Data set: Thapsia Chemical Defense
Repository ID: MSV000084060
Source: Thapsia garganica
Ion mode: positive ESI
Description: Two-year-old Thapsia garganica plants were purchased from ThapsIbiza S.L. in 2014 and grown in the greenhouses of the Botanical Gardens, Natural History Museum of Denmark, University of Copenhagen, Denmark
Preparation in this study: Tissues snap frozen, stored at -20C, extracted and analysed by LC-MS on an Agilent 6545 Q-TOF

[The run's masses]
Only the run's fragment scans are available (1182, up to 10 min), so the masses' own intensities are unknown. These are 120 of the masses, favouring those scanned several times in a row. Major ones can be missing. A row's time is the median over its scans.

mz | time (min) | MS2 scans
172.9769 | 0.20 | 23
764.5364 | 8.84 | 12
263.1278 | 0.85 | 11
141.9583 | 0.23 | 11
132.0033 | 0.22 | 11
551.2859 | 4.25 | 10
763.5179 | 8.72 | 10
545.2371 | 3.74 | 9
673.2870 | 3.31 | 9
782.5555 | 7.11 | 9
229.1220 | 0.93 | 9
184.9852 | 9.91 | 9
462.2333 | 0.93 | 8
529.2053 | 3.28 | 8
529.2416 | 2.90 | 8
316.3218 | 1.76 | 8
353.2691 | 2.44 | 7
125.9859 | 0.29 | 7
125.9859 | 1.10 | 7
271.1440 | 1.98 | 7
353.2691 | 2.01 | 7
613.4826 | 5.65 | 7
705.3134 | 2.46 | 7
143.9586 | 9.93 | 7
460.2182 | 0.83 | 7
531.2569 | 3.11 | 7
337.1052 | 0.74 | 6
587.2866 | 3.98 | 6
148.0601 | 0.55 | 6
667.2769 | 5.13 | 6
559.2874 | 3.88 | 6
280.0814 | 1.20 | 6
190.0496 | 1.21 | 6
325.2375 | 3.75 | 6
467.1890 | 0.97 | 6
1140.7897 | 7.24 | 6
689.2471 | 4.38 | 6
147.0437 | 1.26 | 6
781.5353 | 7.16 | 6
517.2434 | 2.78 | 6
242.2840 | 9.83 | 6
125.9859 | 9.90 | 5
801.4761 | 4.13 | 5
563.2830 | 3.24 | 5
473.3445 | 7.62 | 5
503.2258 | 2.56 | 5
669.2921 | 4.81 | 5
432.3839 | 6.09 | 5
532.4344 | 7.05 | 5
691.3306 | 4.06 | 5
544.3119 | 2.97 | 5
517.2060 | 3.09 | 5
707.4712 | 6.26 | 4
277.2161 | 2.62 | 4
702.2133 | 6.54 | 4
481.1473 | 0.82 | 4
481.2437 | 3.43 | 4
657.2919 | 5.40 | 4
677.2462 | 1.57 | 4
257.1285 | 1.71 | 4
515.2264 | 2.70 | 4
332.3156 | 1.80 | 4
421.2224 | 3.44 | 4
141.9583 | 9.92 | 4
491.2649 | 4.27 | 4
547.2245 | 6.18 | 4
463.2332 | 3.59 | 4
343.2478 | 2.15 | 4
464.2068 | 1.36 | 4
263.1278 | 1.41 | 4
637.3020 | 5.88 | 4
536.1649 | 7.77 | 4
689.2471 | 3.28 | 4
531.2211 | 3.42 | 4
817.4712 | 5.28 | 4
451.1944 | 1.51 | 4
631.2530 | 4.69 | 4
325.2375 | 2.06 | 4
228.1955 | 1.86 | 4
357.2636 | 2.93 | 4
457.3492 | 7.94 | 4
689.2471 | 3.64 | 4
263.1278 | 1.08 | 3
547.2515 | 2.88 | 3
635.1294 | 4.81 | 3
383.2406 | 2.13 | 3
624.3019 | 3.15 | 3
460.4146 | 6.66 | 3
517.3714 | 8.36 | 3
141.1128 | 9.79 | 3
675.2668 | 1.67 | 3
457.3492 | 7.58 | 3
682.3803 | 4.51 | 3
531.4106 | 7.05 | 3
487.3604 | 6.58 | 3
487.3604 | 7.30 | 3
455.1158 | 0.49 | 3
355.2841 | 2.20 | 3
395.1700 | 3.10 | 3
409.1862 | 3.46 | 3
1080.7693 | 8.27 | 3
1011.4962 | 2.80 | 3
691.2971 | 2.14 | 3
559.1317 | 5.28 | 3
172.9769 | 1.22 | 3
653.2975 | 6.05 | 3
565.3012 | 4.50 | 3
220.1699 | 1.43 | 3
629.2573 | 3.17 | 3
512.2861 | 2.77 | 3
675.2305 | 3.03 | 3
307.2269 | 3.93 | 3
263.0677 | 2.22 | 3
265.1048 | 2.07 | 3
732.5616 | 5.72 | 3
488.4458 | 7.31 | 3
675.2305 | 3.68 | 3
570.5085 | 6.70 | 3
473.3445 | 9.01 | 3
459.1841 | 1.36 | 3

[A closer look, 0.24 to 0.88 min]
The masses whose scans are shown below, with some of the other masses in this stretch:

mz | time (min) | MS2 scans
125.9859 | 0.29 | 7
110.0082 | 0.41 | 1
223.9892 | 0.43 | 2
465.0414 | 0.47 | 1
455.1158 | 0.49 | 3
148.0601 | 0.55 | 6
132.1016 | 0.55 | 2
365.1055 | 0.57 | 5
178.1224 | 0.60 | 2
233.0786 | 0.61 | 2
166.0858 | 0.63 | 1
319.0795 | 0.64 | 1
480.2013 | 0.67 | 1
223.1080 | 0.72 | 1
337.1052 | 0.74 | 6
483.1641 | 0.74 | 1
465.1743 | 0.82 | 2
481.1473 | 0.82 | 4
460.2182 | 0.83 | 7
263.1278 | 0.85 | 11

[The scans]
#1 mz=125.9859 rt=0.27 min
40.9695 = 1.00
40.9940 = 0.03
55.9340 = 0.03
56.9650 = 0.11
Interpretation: Likely inorganic or metal-containing ion. Estimated probability 0.80.

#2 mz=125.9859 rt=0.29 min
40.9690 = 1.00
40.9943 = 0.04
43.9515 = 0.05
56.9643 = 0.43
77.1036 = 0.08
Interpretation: Likely inorganic or metal-containing ion. Estimated probability 0.80.

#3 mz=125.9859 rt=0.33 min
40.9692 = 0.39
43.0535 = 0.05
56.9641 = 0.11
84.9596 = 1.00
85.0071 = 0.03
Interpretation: Likely inorganic or metal-containing ion. Estimated probability 0.80.

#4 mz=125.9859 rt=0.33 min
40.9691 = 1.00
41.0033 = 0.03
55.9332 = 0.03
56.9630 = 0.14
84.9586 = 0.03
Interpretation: Likely inorganic or metal-containing ion. Estimated probability 0.80.

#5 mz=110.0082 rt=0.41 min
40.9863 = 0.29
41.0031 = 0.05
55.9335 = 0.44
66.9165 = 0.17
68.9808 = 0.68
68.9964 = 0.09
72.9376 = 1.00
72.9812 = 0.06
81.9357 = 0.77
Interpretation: Likely inorganic or metal-containing ion. A better scan would help confirm this. Estimated probability 0.76.

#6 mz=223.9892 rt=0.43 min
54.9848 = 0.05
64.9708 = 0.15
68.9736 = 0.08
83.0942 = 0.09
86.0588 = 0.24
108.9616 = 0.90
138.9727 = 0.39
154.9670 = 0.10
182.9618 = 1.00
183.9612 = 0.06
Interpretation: Likely inorganic or metal-containing ion. Estimated probability 0.80.

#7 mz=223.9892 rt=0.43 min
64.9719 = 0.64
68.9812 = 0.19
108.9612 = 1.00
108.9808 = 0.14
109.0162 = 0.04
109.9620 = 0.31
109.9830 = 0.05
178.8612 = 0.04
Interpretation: Likely inorganic or metal-containing ion. Estimated probability 0.80.

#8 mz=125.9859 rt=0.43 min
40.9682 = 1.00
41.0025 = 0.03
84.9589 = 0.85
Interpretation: Likely inorganic or metal-containing ion. A better scan would help confirm this. Estimated probability 0.66.

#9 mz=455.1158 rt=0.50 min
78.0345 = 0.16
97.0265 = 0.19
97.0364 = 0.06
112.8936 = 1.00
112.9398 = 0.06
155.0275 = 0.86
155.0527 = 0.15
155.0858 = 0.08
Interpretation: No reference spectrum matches. Formula: undetermined. Fragments with one fitting formula: 155.0858 C12H11+, 78.0345 C5H4N+.

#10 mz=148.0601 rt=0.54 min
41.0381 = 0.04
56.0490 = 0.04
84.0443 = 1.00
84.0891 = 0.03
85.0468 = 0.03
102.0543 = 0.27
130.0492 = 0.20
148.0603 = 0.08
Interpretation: Putatively glutamic acid (C5H9NO4, [M+H]+): NC(CCC(=O)O)C(=O)O.
Annotated peaks:
  148.0603 precursor
  130.0492 C5H8NO3+ (H2O lost)
  102.0543 C4H8NO2+ (CH2O2 lost)
  84.0443 C4H6NO+ (CH2O2 + H2O lost)
  56.0490 C3H6N+ (C2H4O4 lost)

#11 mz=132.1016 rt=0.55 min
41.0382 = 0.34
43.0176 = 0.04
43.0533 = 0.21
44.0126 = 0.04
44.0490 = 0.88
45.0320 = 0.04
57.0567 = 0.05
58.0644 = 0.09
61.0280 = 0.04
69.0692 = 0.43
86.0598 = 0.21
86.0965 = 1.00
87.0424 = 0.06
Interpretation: Formula C6H13NO2, ion [M+H]+. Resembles Leucine (CC(C)CC(N)C(=O)O) but not peak for peak; possibly an isomer. The spectrum does not separate it from Isoleucine (CCC(C)C(N)C(=O)O).
Annotated peaks:
  86.0965 C5H12N+ (CH2O2 lost)
  69.0692 C5H9+ (CH5NO2 lost)
  44.0490 C2H6N+ (C4H8O2 lost)
  43.0533 C3H7+ (C3H7NO2 lost)
  41.0382 C3H5+ (C3H9NO2 lost)

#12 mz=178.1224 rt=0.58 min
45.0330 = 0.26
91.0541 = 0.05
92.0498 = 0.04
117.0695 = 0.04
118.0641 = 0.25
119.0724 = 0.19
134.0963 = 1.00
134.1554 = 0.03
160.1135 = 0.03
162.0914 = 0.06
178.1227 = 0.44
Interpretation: Ion C11H16NO+, likely [M+H]+ of C11H15NO; structure open. Estimated probability 0.91.
Annotated peaks:
  178.1227 precursor
  162.0914 C10H12NO+ (CH4 lost)
  134.0963 C9H12N+ (C2H4O lost)
  119.0724 C8H9N+•
  118.0641 C8H8N+ (C3H8O lost)
  92.0498 C6H6N+ (C5H10O lost)
  91.0541 C7H7+ (C4H9NO lost)
  45.0330 C2H5O+

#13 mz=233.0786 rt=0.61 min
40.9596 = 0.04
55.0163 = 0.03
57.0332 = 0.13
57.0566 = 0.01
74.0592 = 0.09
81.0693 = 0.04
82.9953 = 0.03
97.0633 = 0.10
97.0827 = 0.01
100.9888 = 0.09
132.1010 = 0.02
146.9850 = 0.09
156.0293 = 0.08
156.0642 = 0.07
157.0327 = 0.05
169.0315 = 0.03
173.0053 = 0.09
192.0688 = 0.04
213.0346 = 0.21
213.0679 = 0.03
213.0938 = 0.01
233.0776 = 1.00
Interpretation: Tentative composition C11H14NaO4+.

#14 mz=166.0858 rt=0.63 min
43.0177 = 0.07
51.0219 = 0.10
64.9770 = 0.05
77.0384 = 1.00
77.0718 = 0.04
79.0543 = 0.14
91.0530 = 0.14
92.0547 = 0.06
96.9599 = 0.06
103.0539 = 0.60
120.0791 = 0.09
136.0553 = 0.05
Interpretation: Ion formula C9H12NO2+; adduct and structure open. Estimated probability 0.92.
Annotated peaks:
  120.0791 C8H10N+ (CH2O2 lost)
  103.0539 C8H7+ (CH5NO2 lost)
  91.0530 C7H7+ (C2H5NO2 lost)
  79.0543 C6H7+ (C3H5NO2 lost)
  77.0384 C6H5+ (C3H7NO2 lost)
  51.0219 C4H3+
  43.0177 C2H3O+

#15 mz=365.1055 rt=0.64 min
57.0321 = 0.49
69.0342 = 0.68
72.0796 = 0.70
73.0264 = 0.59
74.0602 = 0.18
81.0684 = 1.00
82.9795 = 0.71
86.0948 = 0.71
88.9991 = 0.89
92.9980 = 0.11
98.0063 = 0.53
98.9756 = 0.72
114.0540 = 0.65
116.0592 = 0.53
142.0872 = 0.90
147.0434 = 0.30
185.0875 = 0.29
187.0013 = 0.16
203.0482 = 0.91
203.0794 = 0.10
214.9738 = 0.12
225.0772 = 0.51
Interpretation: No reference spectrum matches. Formula: undetermined. Fragments with one fitting formula: 114.0540 C5H8NO2+, 74.0602 C3H8NO+, 72.0796 C4H10N+, 69.0342 C4H5O+, 57.0321 C3H5O+.

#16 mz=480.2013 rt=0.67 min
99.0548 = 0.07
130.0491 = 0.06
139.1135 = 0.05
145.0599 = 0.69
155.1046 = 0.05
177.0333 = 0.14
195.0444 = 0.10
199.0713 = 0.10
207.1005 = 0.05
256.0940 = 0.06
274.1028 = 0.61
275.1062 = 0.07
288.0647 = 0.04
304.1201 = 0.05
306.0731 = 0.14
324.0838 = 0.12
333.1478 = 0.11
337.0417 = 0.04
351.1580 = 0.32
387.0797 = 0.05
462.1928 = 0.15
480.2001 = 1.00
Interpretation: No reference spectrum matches. Formula: undetermined. Neutral losses: C5H7NO3 to 351.1580. Fragments with one fitting formula: 145.0599 C5H9N2O3+, 130.0491 C5H8NO3+, 99.0548 C4H7N2O+.

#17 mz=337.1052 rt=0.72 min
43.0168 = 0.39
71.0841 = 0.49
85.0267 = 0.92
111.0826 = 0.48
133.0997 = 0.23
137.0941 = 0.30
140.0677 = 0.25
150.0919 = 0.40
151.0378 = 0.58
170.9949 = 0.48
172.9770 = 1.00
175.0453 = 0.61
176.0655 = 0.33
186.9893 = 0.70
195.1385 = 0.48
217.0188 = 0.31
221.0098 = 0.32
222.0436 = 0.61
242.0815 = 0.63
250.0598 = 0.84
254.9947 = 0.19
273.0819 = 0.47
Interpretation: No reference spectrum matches. Formula: undetermined. Fragments with one fitting formula: 150.0919 C9H12NO+, 71.0841 C5H11+, 43.0168 C2H3O+.

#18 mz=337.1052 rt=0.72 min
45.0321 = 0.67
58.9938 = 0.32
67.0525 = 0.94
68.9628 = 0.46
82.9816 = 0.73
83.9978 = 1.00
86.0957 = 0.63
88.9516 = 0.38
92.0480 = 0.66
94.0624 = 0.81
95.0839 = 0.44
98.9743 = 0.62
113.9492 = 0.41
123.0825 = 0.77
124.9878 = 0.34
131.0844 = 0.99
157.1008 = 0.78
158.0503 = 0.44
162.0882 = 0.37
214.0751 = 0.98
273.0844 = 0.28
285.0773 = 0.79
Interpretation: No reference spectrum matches. Formula: undetermined. Fragments with one fitting formula: 157.1008 C12H13+, 131.0844 C10H11+, 86.0957 C5H12N+, 45.0321 C2H5O+.

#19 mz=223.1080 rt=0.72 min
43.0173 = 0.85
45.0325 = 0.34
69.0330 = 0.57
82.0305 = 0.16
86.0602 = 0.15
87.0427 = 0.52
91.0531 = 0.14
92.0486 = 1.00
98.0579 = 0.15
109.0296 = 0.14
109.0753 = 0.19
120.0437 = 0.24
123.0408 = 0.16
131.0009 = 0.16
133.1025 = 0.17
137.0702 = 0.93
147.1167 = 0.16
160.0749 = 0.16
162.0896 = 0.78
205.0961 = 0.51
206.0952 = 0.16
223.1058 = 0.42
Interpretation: Ion C11H15N2O3+, likely [M+H]+ of C11H14N2O3; structure open. Estimated probability 0.81.
Annotated peaks:
  223.1058 precursor
  205.0961 C11H13N2O2+ (H2O lost)
  162.0896 C10H12NO+ (CH3NO2 lost)
  160.0749 C10H10NO+ (CH5NO2 lost)
  137.0702 C7H9N2O+ (C4H6O2 lost)
  120.0437 C7H6NO+
  109.0753 C6H9N2+
  92.0486 C6H6N+
  91.0531 C7H7+
  87.0427 C4H7O2+
  86.0602 C4H8NO+
  69.0330 C4H5O+
  45.0325 C2H5O+
  43.0173 C2H3O+

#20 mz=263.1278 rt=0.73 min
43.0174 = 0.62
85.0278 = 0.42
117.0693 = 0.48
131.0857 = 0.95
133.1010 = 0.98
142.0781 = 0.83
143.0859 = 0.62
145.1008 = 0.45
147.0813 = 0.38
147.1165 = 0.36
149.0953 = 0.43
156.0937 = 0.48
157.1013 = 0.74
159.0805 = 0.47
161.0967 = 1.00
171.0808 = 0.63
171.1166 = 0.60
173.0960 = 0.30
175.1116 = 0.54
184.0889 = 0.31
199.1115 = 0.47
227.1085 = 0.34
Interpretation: Ion C15H19O4+, likely [M+H]+ of C15H18O4; structure open. Estimated probability 0.91.
Annotated peaks:
  199.1115 C14H15O+ (CH2O2 + H2O lost)
  175.1116 C12H15O+ (C3H4O3 lost)
  173.0960 C12H13O+ (C3H6O3 lost)
  171.1166 C13H15+ (C2H4O4 lost)
  171.0808 C12H11O+ (C3H8O3 lost)
  159.0805 C11H11O+
  157.1013 C12H13+
  156.0937 C12H12+•
  149.0953 C10H13O+
  147.1165 C11H15+
  145.1008 C11H13+
  143.0859 C11H11+
  142.0781 C11H10+•
  133.1010 C10H13+
  131.0857 C10H11+
  117.0693 C9H9+
  85.0278 C4H5O2+
  43.0174 C2H3O+

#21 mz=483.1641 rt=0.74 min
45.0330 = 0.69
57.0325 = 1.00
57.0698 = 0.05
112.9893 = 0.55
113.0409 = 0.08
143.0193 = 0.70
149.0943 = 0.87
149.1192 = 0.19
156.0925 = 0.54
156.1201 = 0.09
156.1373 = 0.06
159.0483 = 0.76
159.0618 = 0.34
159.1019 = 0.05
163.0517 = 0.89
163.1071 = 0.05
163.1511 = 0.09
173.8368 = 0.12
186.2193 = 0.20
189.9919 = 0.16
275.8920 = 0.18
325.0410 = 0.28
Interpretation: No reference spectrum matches. Formula: undetermined. Fragments with one fitting formula: 57.0325 C3H5O+, 45.0330 C2H5O+.

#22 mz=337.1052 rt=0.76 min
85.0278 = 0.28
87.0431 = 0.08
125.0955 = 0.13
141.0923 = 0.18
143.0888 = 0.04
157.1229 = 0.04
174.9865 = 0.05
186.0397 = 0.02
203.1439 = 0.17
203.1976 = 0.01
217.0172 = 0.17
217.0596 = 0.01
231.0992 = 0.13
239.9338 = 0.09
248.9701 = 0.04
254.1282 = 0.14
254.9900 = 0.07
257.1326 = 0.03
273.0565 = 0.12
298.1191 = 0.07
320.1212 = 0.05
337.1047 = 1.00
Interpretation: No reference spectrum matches. Formula: undetermined. Fragments with one fitting formula: 87.0431 C4H7O2+, 85.0278 C4H5O2+.

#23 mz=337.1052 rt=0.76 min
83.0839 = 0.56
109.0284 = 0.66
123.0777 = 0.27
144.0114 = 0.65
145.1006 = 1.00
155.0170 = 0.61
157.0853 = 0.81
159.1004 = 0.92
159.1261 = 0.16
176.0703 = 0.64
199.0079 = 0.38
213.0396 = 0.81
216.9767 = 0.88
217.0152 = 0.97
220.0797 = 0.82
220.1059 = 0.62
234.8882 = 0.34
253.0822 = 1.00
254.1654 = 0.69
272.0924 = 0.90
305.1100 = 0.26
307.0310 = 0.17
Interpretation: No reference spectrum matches. Formula: undetermined. Fragments with one fitting formula: 145.1006 C11H13+.

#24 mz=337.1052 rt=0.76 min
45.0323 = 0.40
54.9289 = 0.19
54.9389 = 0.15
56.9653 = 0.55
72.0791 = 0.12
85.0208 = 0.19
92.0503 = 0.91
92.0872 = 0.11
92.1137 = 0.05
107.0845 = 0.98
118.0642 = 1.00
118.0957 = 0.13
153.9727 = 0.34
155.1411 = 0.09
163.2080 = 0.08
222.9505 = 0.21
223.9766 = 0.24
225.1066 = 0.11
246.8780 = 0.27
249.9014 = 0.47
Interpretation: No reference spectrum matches. Formula: undetermined. Fragments with one fitting formula: 118.0642 C8H8N+, 107.0845 C8H11+, 92.0503 C6H6N+, 45.0323 C2H5O+.

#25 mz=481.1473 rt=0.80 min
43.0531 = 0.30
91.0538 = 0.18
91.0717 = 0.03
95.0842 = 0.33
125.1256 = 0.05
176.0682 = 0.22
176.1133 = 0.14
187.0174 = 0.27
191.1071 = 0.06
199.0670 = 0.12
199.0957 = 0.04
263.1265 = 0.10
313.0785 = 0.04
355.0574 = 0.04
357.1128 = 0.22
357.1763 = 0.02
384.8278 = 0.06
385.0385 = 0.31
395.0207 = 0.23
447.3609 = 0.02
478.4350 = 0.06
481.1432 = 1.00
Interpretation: Ion C21H30KO10+, likely [M+K]+ of C21H30O10; structure open. This ion alone may not settle the call. Estimated probability 0.87.
Annotated peaks:
  481.1432 precursor
  263.1265 C15H19O4+
  199.0957 C10H15O4+
  191.1071 C12H15O2+
  95.0842 C7H11+
  91.0538 C7H7+
  43.0531 C3H7+

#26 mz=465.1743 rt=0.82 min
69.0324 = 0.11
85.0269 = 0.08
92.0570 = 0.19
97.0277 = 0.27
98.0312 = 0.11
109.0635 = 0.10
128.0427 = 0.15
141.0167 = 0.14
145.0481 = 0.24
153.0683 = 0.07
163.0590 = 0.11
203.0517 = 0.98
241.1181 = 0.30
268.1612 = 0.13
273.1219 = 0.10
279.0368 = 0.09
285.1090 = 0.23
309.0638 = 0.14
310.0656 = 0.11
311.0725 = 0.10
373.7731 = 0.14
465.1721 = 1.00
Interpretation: Appears at about the same time as scan 25, and together they fit one molecule, C21H30O10, as [M+K]+ there and [M+Na]+ here. That would make the ion C21H30NaO10+.
Annotated peaks:
  465.1721 precursor
  285.1090 C15H18NaO4+
  241.1181 C14H18NaO2+
  203.0517 C6H12NaO6+
  163.0590 C6H11O5+
  153.0683 C12H9+
  145.0481 C6H9O4+
  141.0167 C6H5O4+
  109.0635 C7H9O+
  97.0277 C5H5O2+
  85.0269 C4H5O2+
  69.0324 C4H5O+

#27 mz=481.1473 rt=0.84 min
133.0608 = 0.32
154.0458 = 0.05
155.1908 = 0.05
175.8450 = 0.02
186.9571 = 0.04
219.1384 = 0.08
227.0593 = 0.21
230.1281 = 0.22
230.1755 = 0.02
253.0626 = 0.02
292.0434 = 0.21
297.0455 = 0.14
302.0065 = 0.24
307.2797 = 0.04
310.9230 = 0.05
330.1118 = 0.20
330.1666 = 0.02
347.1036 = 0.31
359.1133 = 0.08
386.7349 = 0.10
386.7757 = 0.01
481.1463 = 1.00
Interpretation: Tentative composition C21H30KO10+. This ion alone may not settle the call.

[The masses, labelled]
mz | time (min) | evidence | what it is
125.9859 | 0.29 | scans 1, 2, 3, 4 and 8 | probably an inorganic or metal-containing ion
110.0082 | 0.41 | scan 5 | probably an inorganic or metal-containing ion
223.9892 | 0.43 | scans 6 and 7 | probably an inorganic or metal-containing ion
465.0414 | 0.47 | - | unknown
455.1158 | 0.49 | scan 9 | unknown
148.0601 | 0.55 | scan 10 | putatively glutamic acid, C5H9NO4 [M+H]+
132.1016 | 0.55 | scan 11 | tentatively Leucine or an isomer, C6H13NO2 [M+H]+
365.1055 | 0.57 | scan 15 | unknown
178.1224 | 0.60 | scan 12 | probably C11H15NO [M+H]+
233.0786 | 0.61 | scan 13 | tentatively C11H14NaO4+
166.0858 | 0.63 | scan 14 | C9H12NO2+
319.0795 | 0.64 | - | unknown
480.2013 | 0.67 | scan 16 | unknown
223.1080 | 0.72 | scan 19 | probably C11H14N2O3 [M+H]+
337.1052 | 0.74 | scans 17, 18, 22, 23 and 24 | unknown
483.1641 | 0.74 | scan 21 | unknown
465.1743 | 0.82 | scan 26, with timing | probably [M+Na]+ of the molecule that gives 481.1473 (C21H30O10)
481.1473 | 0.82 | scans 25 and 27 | probably C21H30O10 [M+K]+
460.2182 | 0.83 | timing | probably [M+NH4]+ of the molecule that gives 481.1473 (C21H30O10)
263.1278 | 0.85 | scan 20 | probably C15H18O4 [M+H]+

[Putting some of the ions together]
- At 0.82 min, 3 masses probably come from one molecule, C21H30O10: 481.1473 [M+K]+, 465.1743 [M+Na]+ and 460.2182 [M+NH4]+.